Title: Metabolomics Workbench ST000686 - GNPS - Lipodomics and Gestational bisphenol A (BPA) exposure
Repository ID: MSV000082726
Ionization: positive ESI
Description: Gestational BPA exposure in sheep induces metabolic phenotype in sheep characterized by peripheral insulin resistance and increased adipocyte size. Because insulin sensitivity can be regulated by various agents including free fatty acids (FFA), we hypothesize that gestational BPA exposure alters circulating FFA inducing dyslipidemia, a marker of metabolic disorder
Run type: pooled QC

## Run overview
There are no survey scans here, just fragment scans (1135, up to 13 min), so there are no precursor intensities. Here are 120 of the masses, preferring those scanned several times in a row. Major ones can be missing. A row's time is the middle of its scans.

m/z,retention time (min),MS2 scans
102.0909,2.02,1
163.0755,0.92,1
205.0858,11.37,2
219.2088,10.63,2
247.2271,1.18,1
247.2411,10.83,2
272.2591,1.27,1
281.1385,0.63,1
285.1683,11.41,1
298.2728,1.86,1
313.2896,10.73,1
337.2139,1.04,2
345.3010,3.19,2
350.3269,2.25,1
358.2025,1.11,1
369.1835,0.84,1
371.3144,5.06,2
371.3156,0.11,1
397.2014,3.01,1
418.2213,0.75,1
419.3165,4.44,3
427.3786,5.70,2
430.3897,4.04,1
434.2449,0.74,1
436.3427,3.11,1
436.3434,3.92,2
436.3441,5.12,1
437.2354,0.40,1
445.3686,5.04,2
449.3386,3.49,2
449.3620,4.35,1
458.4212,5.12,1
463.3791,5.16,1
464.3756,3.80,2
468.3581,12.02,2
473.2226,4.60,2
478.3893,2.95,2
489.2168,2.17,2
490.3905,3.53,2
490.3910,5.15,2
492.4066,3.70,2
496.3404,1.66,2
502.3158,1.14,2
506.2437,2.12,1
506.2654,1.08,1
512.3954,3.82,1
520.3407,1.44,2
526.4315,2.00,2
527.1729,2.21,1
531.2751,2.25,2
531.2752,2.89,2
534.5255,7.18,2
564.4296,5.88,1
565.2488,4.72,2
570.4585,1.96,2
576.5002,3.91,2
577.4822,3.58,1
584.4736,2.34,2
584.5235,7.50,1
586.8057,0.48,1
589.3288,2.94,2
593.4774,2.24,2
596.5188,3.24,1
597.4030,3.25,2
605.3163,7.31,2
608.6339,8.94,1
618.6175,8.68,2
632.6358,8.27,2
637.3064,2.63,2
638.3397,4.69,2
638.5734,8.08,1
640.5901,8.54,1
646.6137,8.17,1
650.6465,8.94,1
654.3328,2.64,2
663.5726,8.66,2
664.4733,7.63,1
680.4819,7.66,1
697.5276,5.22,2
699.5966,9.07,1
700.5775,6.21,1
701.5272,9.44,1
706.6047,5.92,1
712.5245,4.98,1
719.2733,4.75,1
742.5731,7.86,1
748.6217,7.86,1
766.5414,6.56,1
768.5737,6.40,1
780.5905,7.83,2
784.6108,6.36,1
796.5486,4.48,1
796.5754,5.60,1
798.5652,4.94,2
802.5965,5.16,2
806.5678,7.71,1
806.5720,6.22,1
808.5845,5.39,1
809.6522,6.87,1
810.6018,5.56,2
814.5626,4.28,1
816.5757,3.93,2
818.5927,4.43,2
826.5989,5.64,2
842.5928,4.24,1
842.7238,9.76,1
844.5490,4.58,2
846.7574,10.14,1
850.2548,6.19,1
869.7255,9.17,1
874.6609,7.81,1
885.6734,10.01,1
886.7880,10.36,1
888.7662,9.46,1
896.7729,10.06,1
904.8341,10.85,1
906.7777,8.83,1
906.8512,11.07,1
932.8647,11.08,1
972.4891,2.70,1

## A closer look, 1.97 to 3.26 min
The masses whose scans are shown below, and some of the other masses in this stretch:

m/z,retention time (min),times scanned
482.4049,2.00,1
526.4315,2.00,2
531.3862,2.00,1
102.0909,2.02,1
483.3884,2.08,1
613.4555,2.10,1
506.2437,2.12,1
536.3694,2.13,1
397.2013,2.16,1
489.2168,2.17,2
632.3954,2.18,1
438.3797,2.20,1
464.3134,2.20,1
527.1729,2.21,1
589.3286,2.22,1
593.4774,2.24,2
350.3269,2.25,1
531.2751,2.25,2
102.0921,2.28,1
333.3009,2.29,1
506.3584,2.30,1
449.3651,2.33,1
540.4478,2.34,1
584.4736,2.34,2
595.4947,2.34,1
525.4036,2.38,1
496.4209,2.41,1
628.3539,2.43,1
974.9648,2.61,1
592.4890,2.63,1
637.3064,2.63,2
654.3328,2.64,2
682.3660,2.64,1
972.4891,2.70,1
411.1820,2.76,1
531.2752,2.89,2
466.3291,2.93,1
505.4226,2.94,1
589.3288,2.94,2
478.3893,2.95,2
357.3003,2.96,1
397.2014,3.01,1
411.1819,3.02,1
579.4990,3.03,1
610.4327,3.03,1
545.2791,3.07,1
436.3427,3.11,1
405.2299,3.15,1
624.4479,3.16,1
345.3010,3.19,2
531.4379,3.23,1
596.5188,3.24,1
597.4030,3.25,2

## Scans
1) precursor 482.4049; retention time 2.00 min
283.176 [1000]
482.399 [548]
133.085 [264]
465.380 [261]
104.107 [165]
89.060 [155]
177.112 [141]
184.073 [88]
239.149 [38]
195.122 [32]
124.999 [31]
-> Low-mass fragments fit 104.107 C5H14NO+, 89.060 C4H9O2+. Commonly read as 104.107 (choline), 89.060 (polyethylene glycol unit), though other structures fit.

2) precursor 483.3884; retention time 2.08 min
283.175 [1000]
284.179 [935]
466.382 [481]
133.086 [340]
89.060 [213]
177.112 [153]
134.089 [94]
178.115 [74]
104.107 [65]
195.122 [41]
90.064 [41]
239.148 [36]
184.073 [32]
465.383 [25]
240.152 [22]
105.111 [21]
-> Low-mass fragments fit 104.107 C5H14NO+, 89.060 C4H9O2+. Commonly read as 89.060 (polyethylene glycol unit), though other structures fit.

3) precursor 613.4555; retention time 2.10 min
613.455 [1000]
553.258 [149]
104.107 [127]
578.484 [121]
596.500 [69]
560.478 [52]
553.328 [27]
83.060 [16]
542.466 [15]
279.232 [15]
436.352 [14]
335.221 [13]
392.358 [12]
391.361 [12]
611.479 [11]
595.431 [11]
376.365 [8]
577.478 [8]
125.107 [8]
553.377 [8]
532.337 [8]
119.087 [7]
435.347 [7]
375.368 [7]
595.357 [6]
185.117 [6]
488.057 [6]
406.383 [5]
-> Low-mass fragments fit 125.107 C7H13N2+, 104.107 C5H14NO+, 83.060 C4H7N2+. Commonly read as 104.107 (choline), though other structures fit.

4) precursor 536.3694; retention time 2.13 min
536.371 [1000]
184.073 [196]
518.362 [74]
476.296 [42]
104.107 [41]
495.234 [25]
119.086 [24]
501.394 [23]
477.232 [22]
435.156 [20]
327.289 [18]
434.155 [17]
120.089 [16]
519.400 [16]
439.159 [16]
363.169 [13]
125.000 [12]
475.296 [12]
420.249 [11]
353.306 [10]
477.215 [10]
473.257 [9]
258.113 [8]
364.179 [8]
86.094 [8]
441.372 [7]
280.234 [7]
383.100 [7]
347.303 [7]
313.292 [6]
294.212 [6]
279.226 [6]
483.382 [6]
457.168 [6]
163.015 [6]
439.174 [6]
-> [M+H]+ of LPC 19:1, C27H54NO7P (rule-based lipid annotation). Double-bond position and branching are not determined.
Peaks: 104.107: C5H14NO+; 119.086: C9H11+; 125.000: C2H6O4P+; 184.073: C5H15NO4P+; 327.289: C20H39O3+; 353.306: C22H41O3+; 420.249: C20H39NO6P+; 518.362: C27H53NO6P+; 536.371: precursor

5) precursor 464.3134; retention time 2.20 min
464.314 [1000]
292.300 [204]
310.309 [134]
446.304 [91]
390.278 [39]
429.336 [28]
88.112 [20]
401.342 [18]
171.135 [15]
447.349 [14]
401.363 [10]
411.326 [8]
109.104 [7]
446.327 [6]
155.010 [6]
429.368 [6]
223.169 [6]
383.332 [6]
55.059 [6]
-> [M+H]+ of LPE O-18:2, C23H46NO6P.
Peaks: 88.112: C5H14N+; 292.300: C20H38N+; 310.309: C20H40NO+; 390.278: C20H41NO4P+; 446.304: C23H45NO5P+; 464.314: precursor

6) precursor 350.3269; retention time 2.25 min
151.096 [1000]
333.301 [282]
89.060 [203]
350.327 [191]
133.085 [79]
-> [M+NH4]+ of C19H40O4; a weak lead is 2-[2-(2-tridecoxyethoxy)ethoxy]ethanol, CCCCCCCCCCCCCOCCOCCOCCO or something close to it.
Peaks: 151.096: C6H15O4+; 333.301: C19H41O4+; 350.327: precursor

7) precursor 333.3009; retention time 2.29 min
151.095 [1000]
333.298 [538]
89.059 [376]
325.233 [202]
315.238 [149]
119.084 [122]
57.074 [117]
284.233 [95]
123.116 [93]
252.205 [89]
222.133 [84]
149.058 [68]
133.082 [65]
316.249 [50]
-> Elutes with scan 6, and together they fit one molecule, C19H40O4, as [M+NH4]+ there and [M+H]+ here. The ion is then C19H41O4+.
Possible structures for C19H40O4 [M+H]+ (probability): 2-[2-(2-tridecoxyethoxy)ethoxy]ethanol, CCCCCCCCCCCCCOCCOCCOCCO, p=39%; none of these, p=61%
Peaks: 119.084: C9H11+; 123.116: C9H15+; 151.095: C6H15O4+; 333.298: precursor

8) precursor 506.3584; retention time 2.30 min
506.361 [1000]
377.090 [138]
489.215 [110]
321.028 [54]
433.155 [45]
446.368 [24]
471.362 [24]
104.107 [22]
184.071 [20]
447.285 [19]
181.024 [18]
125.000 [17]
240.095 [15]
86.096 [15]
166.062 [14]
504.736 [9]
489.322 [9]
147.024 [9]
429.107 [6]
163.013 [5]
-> Likely formula C26H52NO6P ([M+H]+, ion C26H53NO6P+).

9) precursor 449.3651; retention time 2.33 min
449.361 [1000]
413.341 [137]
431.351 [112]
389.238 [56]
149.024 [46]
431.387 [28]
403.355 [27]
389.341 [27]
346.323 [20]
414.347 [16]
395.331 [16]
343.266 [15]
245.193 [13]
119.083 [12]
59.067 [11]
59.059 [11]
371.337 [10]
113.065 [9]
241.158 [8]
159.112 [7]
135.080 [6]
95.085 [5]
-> Best ion formula, uncertain: C28H49O4+.
Possible structures for C28H48O4 [M+H]+ (probability): CC(C)C(C)CCC(C)C1CCC2C(CC(=O)O)C(C3(C)CCC(O)CC3=O)CCC12C, p=8%; CC(C)CCCC(C)C1CCC2C3C4OCC5(CCC(O)CC5(O)C4(C)O)C3CCC12C, p=6%; ergost-7-ene-3beta, 5alpha, 6beta, 9alpha-tetrol, CC(C)C(C)CCC(C)C1CCC2C3=CC(O)C4(O)CC(O)CCC4(C)C3(O)CCC21C, p=4%; none of these, p=82%
Peaks: 135.080: C9H11O+; 241.158: C17H21O+; 346.323: C24H42O+•; 389.341: C26H45O2+; 395.331: C28H43O+; 403.355: C27H47O2+; 413.341: C28H45O2+; 431.351: C28H47O3+; 449.361: precursor

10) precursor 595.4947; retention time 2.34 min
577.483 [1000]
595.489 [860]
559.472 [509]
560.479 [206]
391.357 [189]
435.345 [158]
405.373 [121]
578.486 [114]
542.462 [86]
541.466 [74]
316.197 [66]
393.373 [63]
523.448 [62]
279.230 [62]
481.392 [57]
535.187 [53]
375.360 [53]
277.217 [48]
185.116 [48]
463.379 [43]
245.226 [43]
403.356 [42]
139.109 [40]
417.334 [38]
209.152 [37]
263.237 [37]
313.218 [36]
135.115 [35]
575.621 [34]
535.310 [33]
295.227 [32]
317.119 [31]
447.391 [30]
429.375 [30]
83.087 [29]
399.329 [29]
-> Composition C36H67O6+; not identified further.
Peaks: 185.116: C10H17O3+; 245.226: C18H29+; 277.217: C18H29O2+; 279.230: C18H31O2+; 375.360: C26H47O+; 391.357: C26H47O2+; 393.373: C26H49O2+; 403.356: C27H47O2+; 405.373: C27H49O2+; 435.345: C27H47O4+; 463.379: C29H51O4+; 523.448: C36H59O2+; 559.472: C36H63O4+; 560.479: C36H64O4+•; 577.483: C36H65O5+; 595.489: precursor

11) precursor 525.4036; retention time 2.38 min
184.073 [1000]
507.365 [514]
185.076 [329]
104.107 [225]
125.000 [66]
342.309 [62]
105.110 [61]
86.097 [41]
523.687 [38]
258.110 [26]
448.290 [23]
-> Low-mass fragments fit 104.107 C5H14NO+. Commonly read as 104.107 (choline), though other structures fit. Formula candidates: C26H58N2O6P+ 0.14.

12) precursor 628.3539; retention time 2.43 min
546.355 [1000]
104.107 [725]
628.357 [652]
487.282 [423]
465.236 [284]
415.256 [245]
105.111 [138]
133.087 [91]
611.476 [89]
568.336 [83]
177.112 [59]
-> Low-mass fragments fit 104.107 C5H14NO+. Commonly read as 104.107 (choline), though other structures fit. Formula candidates: C32H56NO7P2+ 0.10.

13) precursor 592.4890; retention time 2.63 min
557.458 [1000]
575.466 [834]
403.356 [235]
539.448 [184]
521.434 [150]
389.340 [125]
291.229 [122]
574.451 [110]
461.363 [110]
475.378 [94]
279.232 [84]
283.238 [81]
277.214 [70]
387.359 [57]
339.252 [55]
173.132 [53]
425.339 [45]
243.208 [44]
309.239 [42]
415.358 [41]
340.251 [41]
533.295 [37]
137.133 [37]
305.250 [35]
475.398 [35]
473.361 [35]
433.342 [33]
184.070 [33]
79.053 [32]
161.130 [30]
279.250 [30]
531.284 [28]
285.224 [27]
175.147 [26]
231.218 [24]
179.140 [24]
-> Likely formula C36H62O5 ([M+NH4]+, ion C36H66NO5+).
Peaks: 173.132: C13H17+; 277.214: C18H29O2+; 279.232: C18H31O2+; 339.252: C20H35O4+; 387.359: C27H47O+; 389.340: C26H45O2+; 403.356: C27H47O2+; 415.358: C28H47O2+; 461.363: C29H49O4+; 475.378: C30H51O4+; 521.434: C36H57O2+; 539.448: C36H59O3+; 557.458: C36H61O4+; 575.466: C36H63O5+

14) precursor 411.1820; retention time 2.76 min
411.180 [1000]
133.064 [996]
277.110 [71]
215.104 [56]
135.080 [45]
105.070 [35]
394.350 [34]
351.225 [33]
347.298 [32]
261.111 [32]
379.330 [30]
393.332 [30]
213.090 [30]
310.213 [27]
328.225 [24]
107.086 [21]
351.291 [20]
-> Formula candidates: C20H28KN4O3+ 0.67; C25H23N4O2+ 0.17. If right, neutral C20H28N4O3, [M+K]+. Under C20H28KN4O3+: fragments: 277.110 C16H18KN2+, 215.104 C9H20KO3+, 135.080 C9H11O+, 133.064 C9H9O+.

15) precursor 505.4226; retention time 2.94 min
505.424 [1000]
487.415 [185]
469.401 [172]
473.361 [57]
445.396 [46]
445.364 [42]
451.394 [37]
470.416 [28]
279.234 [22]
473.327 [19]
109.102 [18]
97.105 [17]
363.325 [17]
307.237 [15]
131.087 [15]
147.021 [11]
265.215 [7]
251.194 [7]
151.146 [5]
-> Neutral losses: 2 H2O to 469.401. Low-mass fragments fit 109.102 C8H13+.

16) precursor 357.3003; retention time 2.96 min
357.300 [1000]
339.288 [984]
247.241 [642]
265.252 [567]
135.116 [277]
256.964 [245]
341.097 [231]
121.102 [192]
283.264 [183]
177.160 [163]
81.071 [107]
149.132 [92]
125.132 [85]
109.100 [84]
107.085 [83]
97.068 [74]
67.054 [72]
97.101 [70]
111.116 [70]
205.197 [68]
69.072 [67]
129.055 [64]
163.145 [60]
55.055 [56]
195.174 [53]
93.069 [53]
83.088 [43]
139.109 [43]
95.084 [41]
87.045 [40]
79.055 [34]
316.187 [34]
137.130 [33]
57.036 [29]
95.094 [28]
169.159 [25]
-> [M+H]+ of C21H40O4. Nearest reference: MG 18:1; the fit is partial.
Peaks: 81.071: C6H9+; 93.069: C7H9+; 95.084: C7H11+; 97.101: C7H13+; 107.085: C8H11+; 109.100: C8H13+; 111.116: C8H15+; 125.132: C9H17+; 135.116: C10H15+; 149.132: C11H17+; 195.174: C13H23O+; 247.241: C18H31+; 265.252: C18H33O+; 283.264: C18H35O2+; 339.288: C21H39O3+; 357.300: precursor

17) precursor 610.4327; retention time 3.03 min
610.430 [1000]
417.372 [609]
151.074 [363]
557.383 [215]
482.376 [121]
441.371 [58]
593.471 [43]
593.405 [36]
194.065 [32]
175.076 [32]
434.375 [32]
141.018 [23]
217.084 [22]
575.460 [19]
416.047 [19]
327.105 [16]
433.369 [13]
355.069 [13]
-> Likely formula C34H56O8 ([M+NH4]+, ion C34H60NO8+). Class: Prenol lipids.
Possible structures for C34H56O8 [M+NH4]+ (probability): Cc1c(OC2OC(C(=O)O)C(O)C(O)C2O)cc2c(c1C)OC(C)(CCCC(C)CCCC(C)CCCC(C)C)CC2 (in silico), p=19%; none of these, p=81%
Peaks: 151.074: C9H11O2+; 175.076: C11H11O2+; 194.065: C6H12NO6+; 417.372: C28H49O2+; 441.371: C30H49O2+; 482.376: C32H50O3+•; 557.383: C34H53O6+; 593.405: C34H57O8+; 610.430: precursor

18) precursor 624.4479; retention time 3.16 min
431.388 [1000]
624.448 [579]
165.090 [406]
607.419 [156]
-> Likely formula C35H58O8 ([M+NH4]+, ion C35H62NO8+). Class: Prenol lipids.
Possible structures for C35H58O8 [M+NH4]+ (probability): Cc1c(C)c2c(c(C)c1OC1OC(C(=O)O)C(O)C(O)C1O)CCC(C)(CCCC(C)CCCC(C)CCCC(C)C)O2 (in silico), p=23%; none of these, p=77%
Peaks: 165.090: C10H13O2+; 431.388: C29H51O2+; 607.419: C35H59O8+; 624.448: precursor

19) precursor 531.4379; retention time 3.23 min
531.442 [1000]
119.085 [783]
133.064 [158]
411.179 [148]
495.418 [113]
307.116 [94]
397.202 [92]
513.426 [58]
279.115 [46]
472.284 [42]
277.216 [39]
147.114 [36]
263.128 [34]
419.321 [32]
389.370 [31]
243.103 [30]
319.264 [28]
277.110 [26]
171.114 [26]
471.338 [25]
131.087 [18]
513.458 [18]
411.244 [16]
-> Formula candidates: C29H59N2O6+ 0.68. If right, neutral C29H58N2O6, [M+H]+. Under C29H59N2O6+: assigned product ions: 513.426 C29H57N2O5+, 277.216 C18H29O2+, 263.128 C15H19O4+, 133.064 C9H9O+, 119.085 C9H11+.

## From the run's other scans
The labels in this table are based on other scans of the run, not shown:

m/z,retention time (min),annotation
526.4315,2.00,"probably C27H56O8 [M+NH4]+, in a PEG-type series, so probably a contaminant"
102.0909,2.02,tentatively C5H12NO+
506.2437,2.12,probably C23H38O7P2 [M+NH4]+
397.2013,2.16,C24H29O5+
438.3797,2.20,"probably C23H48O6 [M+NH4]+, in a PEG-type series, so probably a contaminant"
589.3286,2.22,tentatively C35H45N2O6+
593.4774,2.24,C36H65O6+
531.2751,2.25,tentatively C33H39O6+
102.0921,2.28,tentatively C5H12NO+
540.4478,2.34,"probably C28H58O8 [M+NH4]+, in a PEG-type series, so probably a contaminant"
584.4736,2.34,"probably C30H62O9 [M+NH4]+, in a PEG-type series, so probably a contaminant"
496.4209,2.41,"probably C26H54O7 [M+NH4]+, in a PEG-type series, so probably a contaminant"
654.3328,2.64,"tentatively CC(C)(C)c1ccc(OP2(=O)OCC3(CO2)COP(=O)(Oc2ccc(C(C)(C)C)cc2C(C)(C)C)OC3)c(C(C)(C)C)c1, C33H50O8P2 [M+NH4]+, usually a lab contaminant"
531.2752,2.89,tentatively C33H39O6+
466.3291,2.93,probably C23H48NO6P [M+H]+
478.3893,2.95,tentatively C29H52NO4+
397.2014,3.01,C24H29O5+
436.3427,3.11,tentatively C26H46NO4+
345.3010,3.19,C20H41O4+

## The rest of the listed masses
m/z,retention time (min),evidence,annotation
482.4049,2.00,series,"likely an ethoxylated polymer, one of a series with steps of C2H4O"
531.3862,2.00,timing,"probably [M+Na]+ of the molecule that gives 526.4315 (C27H56O8), in a PEG-type series, so probably a contaminant"
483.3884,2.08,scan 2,unknown
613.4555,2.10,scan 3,unknown
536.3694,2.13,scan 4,"LPC 19:1, C27H54NO7P [M+H]+"
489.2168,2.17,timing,probably [M+H]+ of the molecule that gives 506.2437 (C23H38O7P2)
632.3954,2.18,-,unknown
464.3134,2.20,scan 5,"LPE O-18:2, C23H46NO6P [M+H]+"
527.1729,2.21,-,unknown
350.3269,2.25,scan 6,"tentatively 2-[2-(2-tridecoxyethoxy)ethoxy]ethanol or an isomer, C19H40O4 [M+NH4]+, usually a lab contaminant"
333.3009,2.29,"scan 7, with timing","probably [M+H]+ of the molecule that gives 350.3269 (tentatively 2-[2-(2-tridecoxyethoxy)ethoxy]ethanol or an isomer), usually a lab contaminant"
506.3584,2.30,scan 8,probably C26H52NO6P [M+H]+
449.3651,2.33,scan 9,tentatively C28H49O4+
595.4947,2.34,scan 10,C36H67O6+
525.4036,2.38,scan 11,unknown
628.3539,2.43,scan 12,unknown
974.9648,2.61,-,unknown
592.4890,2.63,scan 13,probably C36H62O5 [M+NH4]+
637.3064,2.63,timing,"probably [M+H]+ of the molecule that gives 654.3328 (C33H50O8P2), usually a lab contaminant"
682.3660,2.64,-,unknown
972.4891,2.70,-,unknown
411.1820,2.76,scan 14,unknown
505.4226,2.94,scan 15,unknown
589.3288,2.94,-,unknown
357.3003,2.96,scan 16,"tentatively MG 18:1 or an isomer, C21H40O4 [M+H]+"
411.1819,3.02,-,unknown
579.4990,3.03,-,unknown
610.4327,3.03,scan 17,probably C34H56O8 [M+NH4]+
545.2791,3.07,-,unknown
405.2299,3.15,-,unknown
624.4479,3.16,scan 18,probably C35H58O8 [M+NH4]+
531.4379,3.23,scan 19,unknown
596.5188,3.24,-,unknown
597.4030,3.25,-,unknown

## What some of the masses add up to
- At 2.00 min, 2 masses probably come from one molecule, C27H56O8, in a PEG-type series, so probably a contaminant: 526.4315 [M+NH4]+ and 531.3862 [M+Na]+.
- At 2.12 min, 2 masses probably come from one molecule, C23H38O7P2: 506.2437 [M+NH4]+ and 489.2168 [M+H]+.
- At 2.25 min, 2 masses probably come from one molecule, tentatively 2-[2-(2-tridecoxyethoxy)ethoxy]ethanol or an isomer (C19H40O4), usually a lab contaminant: 350.3269 [M+NH4]+ and 333.3009 [M+H]+.
- At 2.64 min, 2 masses probably come from one molecule, tentatively CC(C)(C)c1ccc(OP2(=O)OCC3(CO2)COP(=O)(Oc2ccc(C(C)(C)C)cc2C(C)(C)C)OC3)c(C(C)(C)C)c1 (C33H50O8P2), usually a lab contaminant: 654.3328 [M+NH4]+ and 637.3064 [M+H]+.